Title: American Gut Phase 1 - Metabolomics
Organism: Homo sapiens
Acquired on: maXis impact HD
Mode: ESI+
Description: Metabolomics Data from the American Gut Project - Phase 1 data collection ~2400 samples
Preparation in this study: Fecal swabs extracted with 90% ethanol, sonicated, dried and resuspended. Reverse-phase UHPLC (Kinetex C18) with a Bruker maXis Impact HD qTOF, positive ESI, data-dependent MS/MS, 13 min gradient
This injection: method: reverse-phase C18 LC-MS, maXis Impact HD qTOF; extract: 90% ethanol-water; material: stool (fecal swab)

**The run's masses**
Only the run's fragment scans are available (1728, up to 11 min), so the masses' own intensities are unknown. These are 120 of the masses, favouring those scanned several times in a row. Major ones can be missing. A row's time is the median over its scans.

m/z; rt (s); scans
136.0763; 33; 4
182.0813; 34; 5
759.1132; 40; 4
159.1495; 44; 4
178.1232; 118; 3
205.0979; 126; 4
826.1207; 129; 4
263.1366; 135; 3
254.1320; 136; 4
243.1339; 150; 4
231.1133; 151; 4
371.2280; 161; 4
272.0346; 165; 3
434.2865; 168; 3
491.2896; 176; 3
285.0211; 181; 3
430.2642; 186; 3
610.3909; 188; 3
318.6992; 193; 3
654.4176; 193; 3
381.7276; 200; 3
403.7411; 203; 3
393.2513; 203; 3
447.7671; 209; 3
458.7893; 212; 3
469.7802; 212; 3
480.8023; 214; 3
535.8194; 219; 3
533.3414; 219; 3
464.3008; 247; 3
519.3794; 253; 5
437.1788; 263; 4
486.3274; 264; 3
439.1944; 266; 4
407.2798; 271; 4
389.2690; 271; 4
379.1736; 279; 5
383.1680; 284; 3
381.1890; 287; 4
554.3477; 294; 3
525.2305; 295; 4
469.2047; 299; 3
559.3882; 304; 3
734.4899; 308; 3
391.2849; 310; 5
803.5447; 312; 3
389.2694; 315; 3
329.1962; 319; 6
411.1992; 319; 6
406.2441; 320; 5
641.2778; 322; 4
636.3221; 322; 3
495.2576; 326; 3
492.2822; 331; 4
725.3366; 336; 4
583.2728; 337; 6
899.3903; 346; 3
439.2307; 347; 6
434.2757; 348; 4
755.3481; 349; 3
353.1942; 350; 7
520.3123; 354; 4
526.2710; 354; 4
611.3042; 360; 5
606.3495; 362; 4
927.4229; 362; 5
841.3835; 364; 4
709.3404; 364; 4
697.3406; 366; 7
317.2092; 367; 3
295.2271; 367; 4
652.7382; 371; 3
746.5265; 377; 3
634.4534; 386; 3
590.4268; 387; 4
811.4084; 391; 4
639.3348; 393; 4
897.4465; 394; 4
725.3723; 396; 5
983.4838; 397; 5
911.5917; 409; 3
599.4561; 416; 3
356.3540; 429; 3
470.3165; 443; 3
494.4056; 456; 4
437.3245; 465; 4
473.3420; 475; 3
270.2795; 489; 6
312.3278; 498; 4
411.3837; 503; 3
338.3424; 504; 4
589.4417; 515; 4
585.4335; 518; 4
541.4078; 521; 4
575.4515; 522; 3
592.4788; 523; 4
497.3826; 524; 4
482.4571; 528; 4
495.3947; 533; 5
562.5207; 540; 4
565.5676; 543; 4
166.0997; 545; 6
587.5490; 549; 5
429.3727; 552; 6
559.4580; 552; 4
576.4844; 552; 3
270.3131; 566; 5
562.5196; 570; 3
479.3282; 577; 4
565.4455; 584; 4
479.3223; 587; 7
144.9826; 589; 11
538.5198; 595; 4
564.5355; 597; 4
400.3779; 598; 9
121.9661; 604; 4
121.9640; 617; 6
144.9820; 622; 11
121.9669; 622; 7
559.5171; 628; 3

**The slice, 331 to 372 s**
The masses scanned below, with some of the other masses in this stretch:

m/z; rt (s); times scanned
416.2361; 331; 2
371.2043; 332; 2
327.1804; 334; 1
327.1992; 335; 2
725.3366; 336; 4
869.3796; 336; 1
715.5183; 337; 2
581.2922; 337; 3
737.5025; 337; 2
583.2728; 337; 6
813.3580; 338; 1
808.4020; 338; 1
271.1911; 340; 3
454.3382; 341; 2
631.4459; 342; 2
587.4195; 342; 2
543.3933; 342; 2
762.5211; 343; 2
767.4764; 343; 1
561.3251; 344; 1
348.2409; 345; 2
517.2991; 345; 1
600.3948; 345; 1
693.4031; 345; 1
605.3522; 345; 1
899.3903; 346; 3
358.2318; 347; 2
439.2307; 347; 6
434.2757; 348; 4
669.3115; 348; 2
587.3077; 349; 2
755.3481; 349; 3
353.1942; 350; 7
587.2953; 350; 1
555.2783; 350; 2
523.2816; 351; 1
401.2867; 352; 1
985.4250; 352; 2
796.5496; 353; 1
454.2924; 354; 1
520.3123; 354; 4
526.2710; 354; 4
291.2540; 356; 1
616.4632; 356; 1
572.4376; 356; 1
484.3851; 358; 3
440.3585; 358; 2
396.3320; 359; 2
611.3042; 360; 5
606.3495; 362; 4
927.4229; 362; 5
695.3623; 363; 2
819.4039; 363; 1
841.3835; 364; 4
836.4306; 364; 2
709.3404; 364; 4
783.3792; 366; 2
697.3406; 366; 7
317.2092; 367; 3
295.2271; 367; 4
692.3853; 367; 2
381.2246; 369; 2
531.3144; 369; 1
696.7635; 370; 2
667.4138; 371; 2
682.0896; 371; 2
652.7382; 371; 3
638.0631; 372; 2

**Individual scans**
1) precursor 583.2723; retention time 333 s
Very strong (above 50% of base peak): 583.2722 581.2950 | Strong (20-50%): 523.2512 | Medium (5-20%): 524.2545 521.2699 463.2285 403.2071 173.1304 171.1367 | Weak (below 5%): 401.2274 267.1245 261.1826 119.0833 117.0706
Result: Tentative composition C27H44NaO12+. A better scan would help confirm this.

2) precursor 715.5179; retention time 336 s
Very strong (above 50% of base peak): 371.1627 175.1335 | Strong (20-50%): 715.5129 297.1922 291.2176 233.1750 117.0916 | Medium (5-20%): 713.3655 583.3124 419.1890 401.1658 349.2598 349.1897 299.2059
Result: The ion is C36H75O13+. A better scan would help confirm this.

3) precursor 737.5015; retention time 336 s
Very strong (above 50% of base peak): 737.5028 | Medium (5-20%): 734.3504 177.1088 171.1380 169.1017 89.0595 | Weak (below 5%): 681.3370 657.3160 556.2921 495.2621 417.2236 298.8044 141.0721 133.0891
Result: The ion is C36H74NaO13+. Another ion of the same compound would help confirm this.

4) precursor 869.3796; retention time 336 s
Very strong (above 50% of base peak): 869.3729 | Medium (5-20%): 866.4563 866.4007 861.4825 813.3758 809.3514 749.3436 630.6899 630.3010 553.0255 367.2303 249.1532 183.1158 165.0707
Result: Tentative composition C40H62NaO19+. A better scan would help confirm this.

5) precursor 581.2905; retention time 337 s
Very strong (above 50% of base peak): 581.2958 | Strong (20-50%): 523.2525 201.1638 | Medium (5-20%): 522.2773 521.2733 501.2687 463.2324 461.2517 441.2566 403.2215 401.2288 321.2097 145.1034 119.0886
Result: Tentative composition C28H46NaO11+. A better scan would help confirm this. Estimated probability 0.74.
Assigned peaks: 581.2958 = C28H46NaO11+ precursor; 522.2773 = C26H43NaO9+•; 463.2324 = C25H35O8+; 401.2288 = C22H34NaO5+; 201.1638 = C15H21+

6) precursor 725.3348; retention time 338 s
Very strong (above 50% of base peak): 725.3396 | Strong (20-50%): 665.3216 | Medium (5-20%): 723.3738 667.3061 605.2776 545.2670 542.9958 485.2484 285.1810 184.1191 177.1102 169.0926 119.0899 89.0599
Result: By mass alone: 89.0599 C4H9O2+. Often a marker: 89.0599 (polyethylene glycol unit); isomers are possible. Formula: undetermined. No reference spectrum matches.

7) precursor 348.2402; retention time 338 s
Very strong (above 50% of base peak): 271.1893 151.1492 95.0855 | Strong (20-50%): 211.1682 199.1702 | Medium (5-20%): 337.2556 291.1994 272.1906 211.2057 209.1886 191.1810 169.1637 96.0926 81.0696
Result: Tentative composition C17H34NO6+. A better scan would help confirm this. Estimated probability 0.63.
Assigned peaks: 271.1893 = C15H27O4+ (loss of C2H7NO2); 211.2057 = C14H27O+; 211.1682 = C13H23O2+; 209.1886 = C14H25O+; 95.0855 = C7H11+; 81.0696 = C6H9+

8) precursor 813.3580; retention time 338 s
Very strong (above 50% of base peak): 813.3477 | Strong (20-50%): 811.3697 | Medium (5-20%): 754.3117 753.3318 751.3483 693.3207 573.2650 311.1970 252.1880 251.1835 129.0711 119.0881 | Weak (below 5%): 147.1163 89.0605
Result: By mass alone: 147.1163 C11H15+. Formula: undetermined. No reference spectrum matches.

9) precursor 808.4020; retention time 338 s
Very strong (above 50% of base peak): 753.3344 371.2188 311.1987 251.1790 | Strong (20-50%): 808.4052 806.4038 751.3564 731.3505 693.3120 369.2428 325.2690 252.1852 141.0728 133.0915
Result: Formula: undetermined. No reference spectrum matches.

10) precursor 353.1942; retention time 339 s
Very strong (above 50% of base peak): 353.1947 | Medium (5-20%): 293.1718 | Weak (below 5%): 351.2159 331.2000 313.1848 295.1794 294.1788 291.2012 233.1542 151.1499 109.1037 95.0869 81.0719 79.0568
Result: The ion is C17H30NaO6+. A better scan would help confirm this. Estimated probability 0.92.
Assigned peaks: 353.1947 = C17H30NaO6+ precursor; 293.1718 = C15H26NaO4+ (loss of C2H4O2); 233.1542 = C15H21O2+

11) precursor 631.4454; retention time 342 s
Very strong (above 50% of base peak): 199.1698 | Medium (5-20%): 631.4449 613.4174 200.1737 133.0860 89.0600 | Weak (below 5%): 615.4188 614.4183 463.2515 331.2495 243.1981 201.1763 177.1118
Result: By mass alone: 89.0600 C4H9O2+. Formula: undetermined. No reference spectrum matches.

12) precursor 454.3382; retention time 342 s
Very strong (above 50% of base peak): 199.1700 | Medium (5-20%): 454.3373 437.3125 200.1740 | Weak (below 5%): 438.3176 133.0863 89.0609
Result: [M+NH4]+ of C22H44O8, probably CCCCCCCCCC(=O)OCCOCCOCCOCCOCCOCCO. Estimated probability 0.77. Likely class: Fatty Acyls.
Structure candidates for C22H44O8 [M+NH4]+, most likely first: CCCCCCCCCC(=O)OCCOCCOCCOCCOCCOCCO 77%; something else 23%
Assigned peaks: 454.3373 = C22H48NO8+ precursor; 437.3125 = C22H45O8+ (loss of NH3); 199.1700 = C12H23O2+ (piece *CCOC(=O)CCCCCCCCC)

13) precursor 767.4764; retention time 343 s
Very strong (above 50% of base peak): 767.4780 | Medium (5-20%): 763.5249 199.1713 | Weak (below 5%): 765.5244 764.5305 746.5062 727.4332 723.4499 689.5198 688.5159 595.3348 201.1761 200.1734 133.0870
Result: Tentative composition C36H72NaO15+. A better scan would help confirm this.

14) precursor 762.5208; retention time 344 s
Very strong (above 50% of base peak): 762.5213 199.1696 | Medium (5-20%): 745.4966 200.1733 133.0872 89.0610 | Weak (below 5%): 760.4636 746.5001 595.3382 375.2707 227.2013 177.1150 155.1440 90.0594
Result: Tentative composition C36H76NO15+. Another ion of the same compound would help confirm this. Estimated probability 0.73.
Assigned peaks: 762.5213 = C36H76NO15+ precursor; 745.4966 = C36H73O15+ (loss of NH3); 199.1696 = C12H23O2+

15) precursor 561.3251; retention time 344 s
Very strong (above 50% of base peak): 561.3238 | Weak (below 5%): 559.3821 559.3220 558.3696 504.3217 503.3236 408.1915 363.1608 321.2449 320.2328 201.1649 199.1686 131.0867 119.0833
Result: The ion is C26H50NaO11+. A better scan would help confirm this.

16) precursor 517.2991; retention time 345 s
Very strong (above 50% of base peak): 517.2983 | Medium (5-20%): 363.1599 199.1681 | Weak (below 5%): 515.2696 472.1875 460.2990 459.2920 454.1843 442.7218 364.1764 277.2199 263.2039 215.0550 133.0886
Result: Formula: undetermined. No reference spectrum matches.

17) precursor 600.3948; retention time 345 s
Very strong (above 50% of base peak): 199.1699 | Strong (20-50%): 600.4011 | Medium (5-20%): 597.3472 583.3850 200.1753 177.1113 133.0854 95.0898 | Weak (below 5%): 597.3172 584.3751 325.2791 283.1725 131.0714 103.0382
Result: Tentative composition C28H58NO12+. Estimated probability 0.53.
Assigned peaks: 600.4011 = C28H58NO12+ precursor; 199.1699 = C12H23O2+

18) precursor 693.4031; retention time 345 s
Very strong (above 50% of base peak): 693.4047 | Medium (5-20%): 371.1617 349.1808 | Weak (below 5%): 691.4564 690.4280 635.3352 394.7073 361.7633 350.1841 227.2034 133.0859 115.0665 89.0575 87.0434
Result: Tentative composition C32H62NaO14+. Another ion of the same compound would help confirm this.

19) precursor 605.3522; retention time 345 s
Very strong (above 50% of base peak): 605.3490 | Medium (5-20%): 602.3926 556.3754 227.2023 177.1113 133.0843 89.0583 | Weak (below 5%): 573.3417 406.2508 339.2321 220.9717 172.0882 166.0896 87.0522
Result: The ion is C28H54NaO12+. A better scan would help confirm this.

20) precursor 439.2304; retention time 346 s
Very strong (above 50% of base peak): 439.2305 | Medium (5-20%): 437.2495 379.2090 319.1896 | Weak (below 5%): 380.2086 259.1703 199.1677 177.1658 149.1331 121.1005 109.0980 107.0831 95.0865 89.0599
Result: C21H36NaO8+; most likely C21H36O8 as [M+Na]+. No structure assigned. Estimated probability 0.96. Likely class: Carboxylic acids and derivatives.
Assigned peaks: 439.2305 = C21H36NaO8+ precursor; 379.2090 = C19H32NaO6+ (loss of C2H4O2); 319.1896 = C19H27O4+; 199.1677 = C12H23O2+; 149.1331 = C11H17+; 121.1005 = C9H13+; 89.0599 = C4H9O2+

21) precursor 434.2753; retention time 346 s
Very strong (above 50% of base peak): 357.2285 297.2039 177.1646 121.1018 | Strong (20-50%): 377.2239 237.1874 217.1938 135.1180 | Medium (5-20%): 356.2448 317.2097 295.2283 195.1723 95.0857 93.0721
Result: Comes out with scan 20, and the two masses fit one molecule, C21H36O8, as [M+Na]+ there and [M+NH4]+ here. So this ion is probably C21H40NO8+.
Assigned peaks: 357.2285 = C19H33O6+ (loss of C2H7NO2); 317.2097 = C20H29O3+; 297.2039 = C17H29O4+; 217.1938 = C16H25+; 121.1018 = C9H13+; 95.0857 = C7H11+

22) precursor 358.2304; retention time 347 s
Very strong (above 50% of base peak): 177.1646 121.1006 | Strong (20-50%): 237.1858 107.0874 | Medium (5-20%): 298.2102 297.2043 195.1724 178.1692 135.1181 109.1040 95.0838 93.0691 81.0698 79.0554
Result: By mass alone: 121.1006 C9H13+, 93.0691 C7H9+, 81.0698 C6H9+. Formula: undetermined. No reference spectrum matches.

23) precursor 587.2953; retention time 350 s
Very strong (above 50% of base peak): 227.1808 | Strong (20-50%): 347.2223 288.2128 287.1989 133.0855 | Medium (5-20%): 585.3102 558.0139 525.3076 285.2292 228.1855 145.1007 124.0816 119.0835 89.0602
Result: By mass alone: 145.1007 C11H13+, 89.0602 C4H9O2+. Often a marker: 89.0602 (polyethylene glycol unit); isomers are possible. Formula: undetermined. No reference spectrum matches.

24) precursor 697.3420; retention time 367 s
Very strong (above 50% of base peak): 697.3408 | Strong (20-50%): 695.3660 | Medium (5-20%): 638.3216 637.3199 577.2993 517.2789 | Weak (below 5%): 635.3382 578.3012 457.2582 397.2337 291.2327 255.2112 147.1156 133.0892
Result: Tentative composition C33H54NaO14+. A better scan would help confirm this.

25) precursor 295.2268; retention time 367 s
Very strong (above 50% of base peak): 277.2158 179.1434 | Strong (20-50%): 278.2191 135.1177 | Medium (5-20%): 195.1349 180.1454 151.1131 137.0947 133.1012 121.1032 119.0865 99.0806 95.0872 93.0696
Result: The ion is C18H31O3+. A better scan would help confirm this. Estimated probability 0.98.
Assigned peaks: 277.2158 = C18H29O2+ (loss of H2O); 179.1434 = C12H19O+; 99.0806 = C6H11O+; 93.0696 = C7H9+

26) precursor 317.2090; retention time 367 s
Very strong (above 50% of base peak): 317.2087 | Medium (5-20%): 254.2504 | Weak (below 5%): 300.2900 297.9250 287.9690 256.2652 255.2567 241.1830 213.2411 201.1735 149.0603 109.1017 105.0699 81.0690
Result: By mass alone: 109.1017 C8H13+, 105.0699 C8H9+, 81.0690 C6H9+. Formula: undetermined. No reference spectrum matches.

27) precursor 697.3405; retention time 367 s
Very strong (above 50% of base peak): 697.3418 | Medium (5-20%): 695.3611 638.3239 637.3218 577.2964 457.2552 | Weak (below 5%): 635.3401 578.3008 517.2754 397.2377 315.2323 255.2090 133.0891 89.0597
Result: Tentative composition C33H54NaO14+. A better scan would help confirm this. Estimated probability 0.74.
Assigned peaks: 697.3418 = C33H54NaO14+ precursor; 635.3401 = C32H52NaO11+ (loss of CH2O3); 517.2754 = C27H42NaO8+; 457.2552 = C25H38NaO6+; 315.2323 = C21H31O2+; 89.0597 = C4H9O2+

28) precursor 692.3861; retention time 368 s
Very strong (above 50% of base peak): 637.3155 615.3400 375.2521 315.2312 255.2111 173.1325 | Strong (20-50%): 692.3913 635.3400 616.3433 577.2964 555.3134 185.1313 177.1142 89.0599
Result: Tentative composition C33H58NO14+. A better scan would help confirm this. Estimated probability 0.76.
Assigned peaks: 692.3913 = C33H58NO14+ precursor; 615.3400 = C31H51O12+ (loss of C2H7NO2); 577.2964 = C31H45O10+; 555.3134 = C29H47O10+; 375.2521 = C23H35O4+; 315.2312 = C21H31O2+; 255.2111 = C19H27+; 185.1313 = C14H17+; 173.1325 = C13H17+; 89.0599 = C4H9O2+

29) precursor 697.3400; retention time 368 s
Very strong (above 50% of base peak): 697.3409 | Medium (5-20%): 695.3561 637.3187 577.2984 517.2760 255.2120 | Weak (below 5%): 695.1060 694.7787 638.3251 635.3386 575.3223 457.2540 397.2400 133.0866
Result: Tentative composition C33H54NaO14+. A better scan would help confirm this. Estimated probability 0.75.
Assigned peaks: 697.3409 = C33H54NaO14+ precursor; 637.3187 = C31H50NaO12+ (loss of C2H4O2); 635.3386 = C32H52NaO11+ (loss of CH2O3); 575.3223 = C32H47O9+; 517.2760 = C27H42NaO8+; 457.2540 = C25H38NaO6+; 397.2400 = C18H37O9+

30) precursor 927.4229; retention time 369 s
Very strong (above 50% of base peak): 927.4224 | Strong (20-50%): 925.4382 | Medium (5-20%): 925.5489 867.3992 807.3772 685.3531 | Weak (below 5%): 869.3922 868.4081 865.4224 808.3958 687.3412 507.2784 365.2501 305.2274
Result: Tentative composition C43H68NaO20+. A better scan would help confirm this. Estimated probability 0.69.
Assigned peaks: 927.4224 = C43H68NaO20+ precursor; 865.4224 = C42H66NaO17+ (loss of CH2O3); 685.3531 = C36H54NaO11+; 305.2274 = C23H29+

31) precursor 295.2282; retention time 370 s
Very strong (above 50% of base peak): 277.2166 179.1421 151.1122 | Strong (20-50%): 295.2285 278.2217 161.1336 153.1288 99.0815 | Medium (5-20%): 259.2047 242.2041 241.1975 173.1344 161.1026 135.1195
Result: The ion is C18H31O3+.

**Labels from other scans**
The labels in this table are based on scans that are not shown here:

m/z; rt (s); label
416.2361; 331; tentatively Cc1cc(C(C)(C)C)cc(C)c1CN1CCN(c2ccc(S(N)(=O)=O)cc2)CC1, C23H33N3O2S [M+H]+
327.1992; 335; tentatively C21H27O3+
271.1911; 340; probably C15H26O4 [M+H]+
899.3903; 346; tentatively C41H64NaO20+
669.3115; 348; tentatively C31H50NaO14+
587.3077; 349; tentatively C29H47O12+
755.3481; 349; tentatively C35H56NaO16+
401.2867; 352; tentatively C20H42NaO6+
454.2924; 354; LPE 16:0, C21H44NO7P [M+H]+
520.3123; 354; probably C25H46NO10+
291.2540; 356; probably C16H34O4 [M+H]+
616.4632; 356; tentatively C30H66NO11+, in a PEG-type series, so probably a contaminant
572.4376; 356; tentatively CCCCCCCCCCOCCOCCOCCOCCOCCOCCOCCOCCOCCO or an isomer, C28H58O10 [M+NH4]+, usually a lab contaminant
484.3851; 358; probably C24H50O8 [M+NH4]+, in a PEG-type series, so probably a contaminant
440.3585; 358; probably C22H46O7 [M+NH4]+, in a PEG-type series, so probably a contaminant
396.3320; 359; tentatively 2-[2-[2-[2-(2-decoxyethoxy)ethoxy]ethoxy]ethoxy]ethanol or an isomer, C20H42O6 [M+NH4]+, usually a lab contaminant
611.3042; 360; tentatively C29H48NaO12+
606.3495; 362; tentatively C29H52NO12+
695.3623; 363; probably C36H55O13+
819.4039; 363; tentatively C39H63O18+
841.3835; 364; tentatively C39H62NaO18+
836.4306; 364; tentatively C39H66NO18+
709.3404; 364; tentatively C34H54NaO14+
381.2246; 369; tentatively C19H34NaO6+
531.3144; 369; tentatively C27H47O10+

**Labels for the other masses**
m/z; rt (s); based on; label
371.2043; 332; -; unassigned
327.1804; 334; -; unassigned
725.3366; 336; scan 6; unassigned
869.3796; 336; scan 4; tentatively C40H62NaO19+
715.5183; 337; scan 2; probably C36H75O13+
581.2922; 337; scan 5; tentatively C28H46NaO11+
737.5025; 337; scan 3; probably C36H74NaO13+
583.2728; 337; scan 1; tentatively C27H44NaO12+
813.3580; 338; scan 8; unassigned
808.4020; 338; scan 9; unassigned
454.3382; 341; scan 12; likely CCCCCCCCCC(=O)OCCOCCOCCOCCOCCOCCO, C22H44O8 [M+NH4]+, usually a lab contaminant
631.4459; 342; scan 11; unassigned
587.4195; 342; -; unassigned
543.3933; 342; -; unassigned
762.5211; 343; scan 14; tentatively C36H76NO15+
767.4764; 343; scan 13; tentatively C36H72NaO15+
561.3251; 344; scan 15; probably C26H50NaO11+
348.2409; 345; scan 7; tentatively C17H34NO6+
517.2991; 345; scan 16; unassigned
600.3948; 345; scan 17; tentatively C28H58NO12+
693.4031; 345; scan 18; tentatively C32H62NaO14+
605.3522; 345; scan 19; probably C28H54NaO12+
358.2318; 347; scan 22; unassigned
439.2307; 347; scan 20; probably C21H36O8 [M+Na]+
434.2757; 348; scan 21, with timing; probably [M+NH4]+ of the molecule that gives 439.2307 (C21H36O8)
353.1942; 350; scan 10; probably C17H30NaO6+
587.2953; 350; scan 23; unassigned
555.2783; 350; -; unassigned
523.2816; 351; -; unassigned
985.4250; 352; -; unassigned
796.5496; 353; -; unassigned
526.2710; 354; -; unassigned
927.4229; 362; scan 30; tentatively C43H68NaO20+
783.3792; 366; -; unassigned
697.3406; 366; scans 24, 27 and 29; tentatively C33H54NaO14+
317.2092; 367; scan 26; unassigned
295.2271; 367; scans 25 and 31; probably C18H31O3+
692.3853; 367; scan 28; tentatively C33H58NO14+
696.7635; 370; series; probably a PEG-type polymer or detergent, one of a series with steps of C2H4O
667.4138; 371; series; probably a PEG-type polymer or detergent, one of a series with steps of C2H4O
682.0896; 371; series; probably a PEG-type polymer or detergent, one of a series with steps of C2H4O
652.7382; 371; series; probably a PEG-type polymer or detergent, one of a series with steps of C2H4O
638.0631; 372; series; probably a PEG-type polymer or detergent, one of a series with steps of C2H4O

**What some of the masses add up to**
- At 347 s, 2 masses probably come from one molecule, C21H36O8: 439.2307 [M+Na]+ and 434.2757 [M+NH4]+.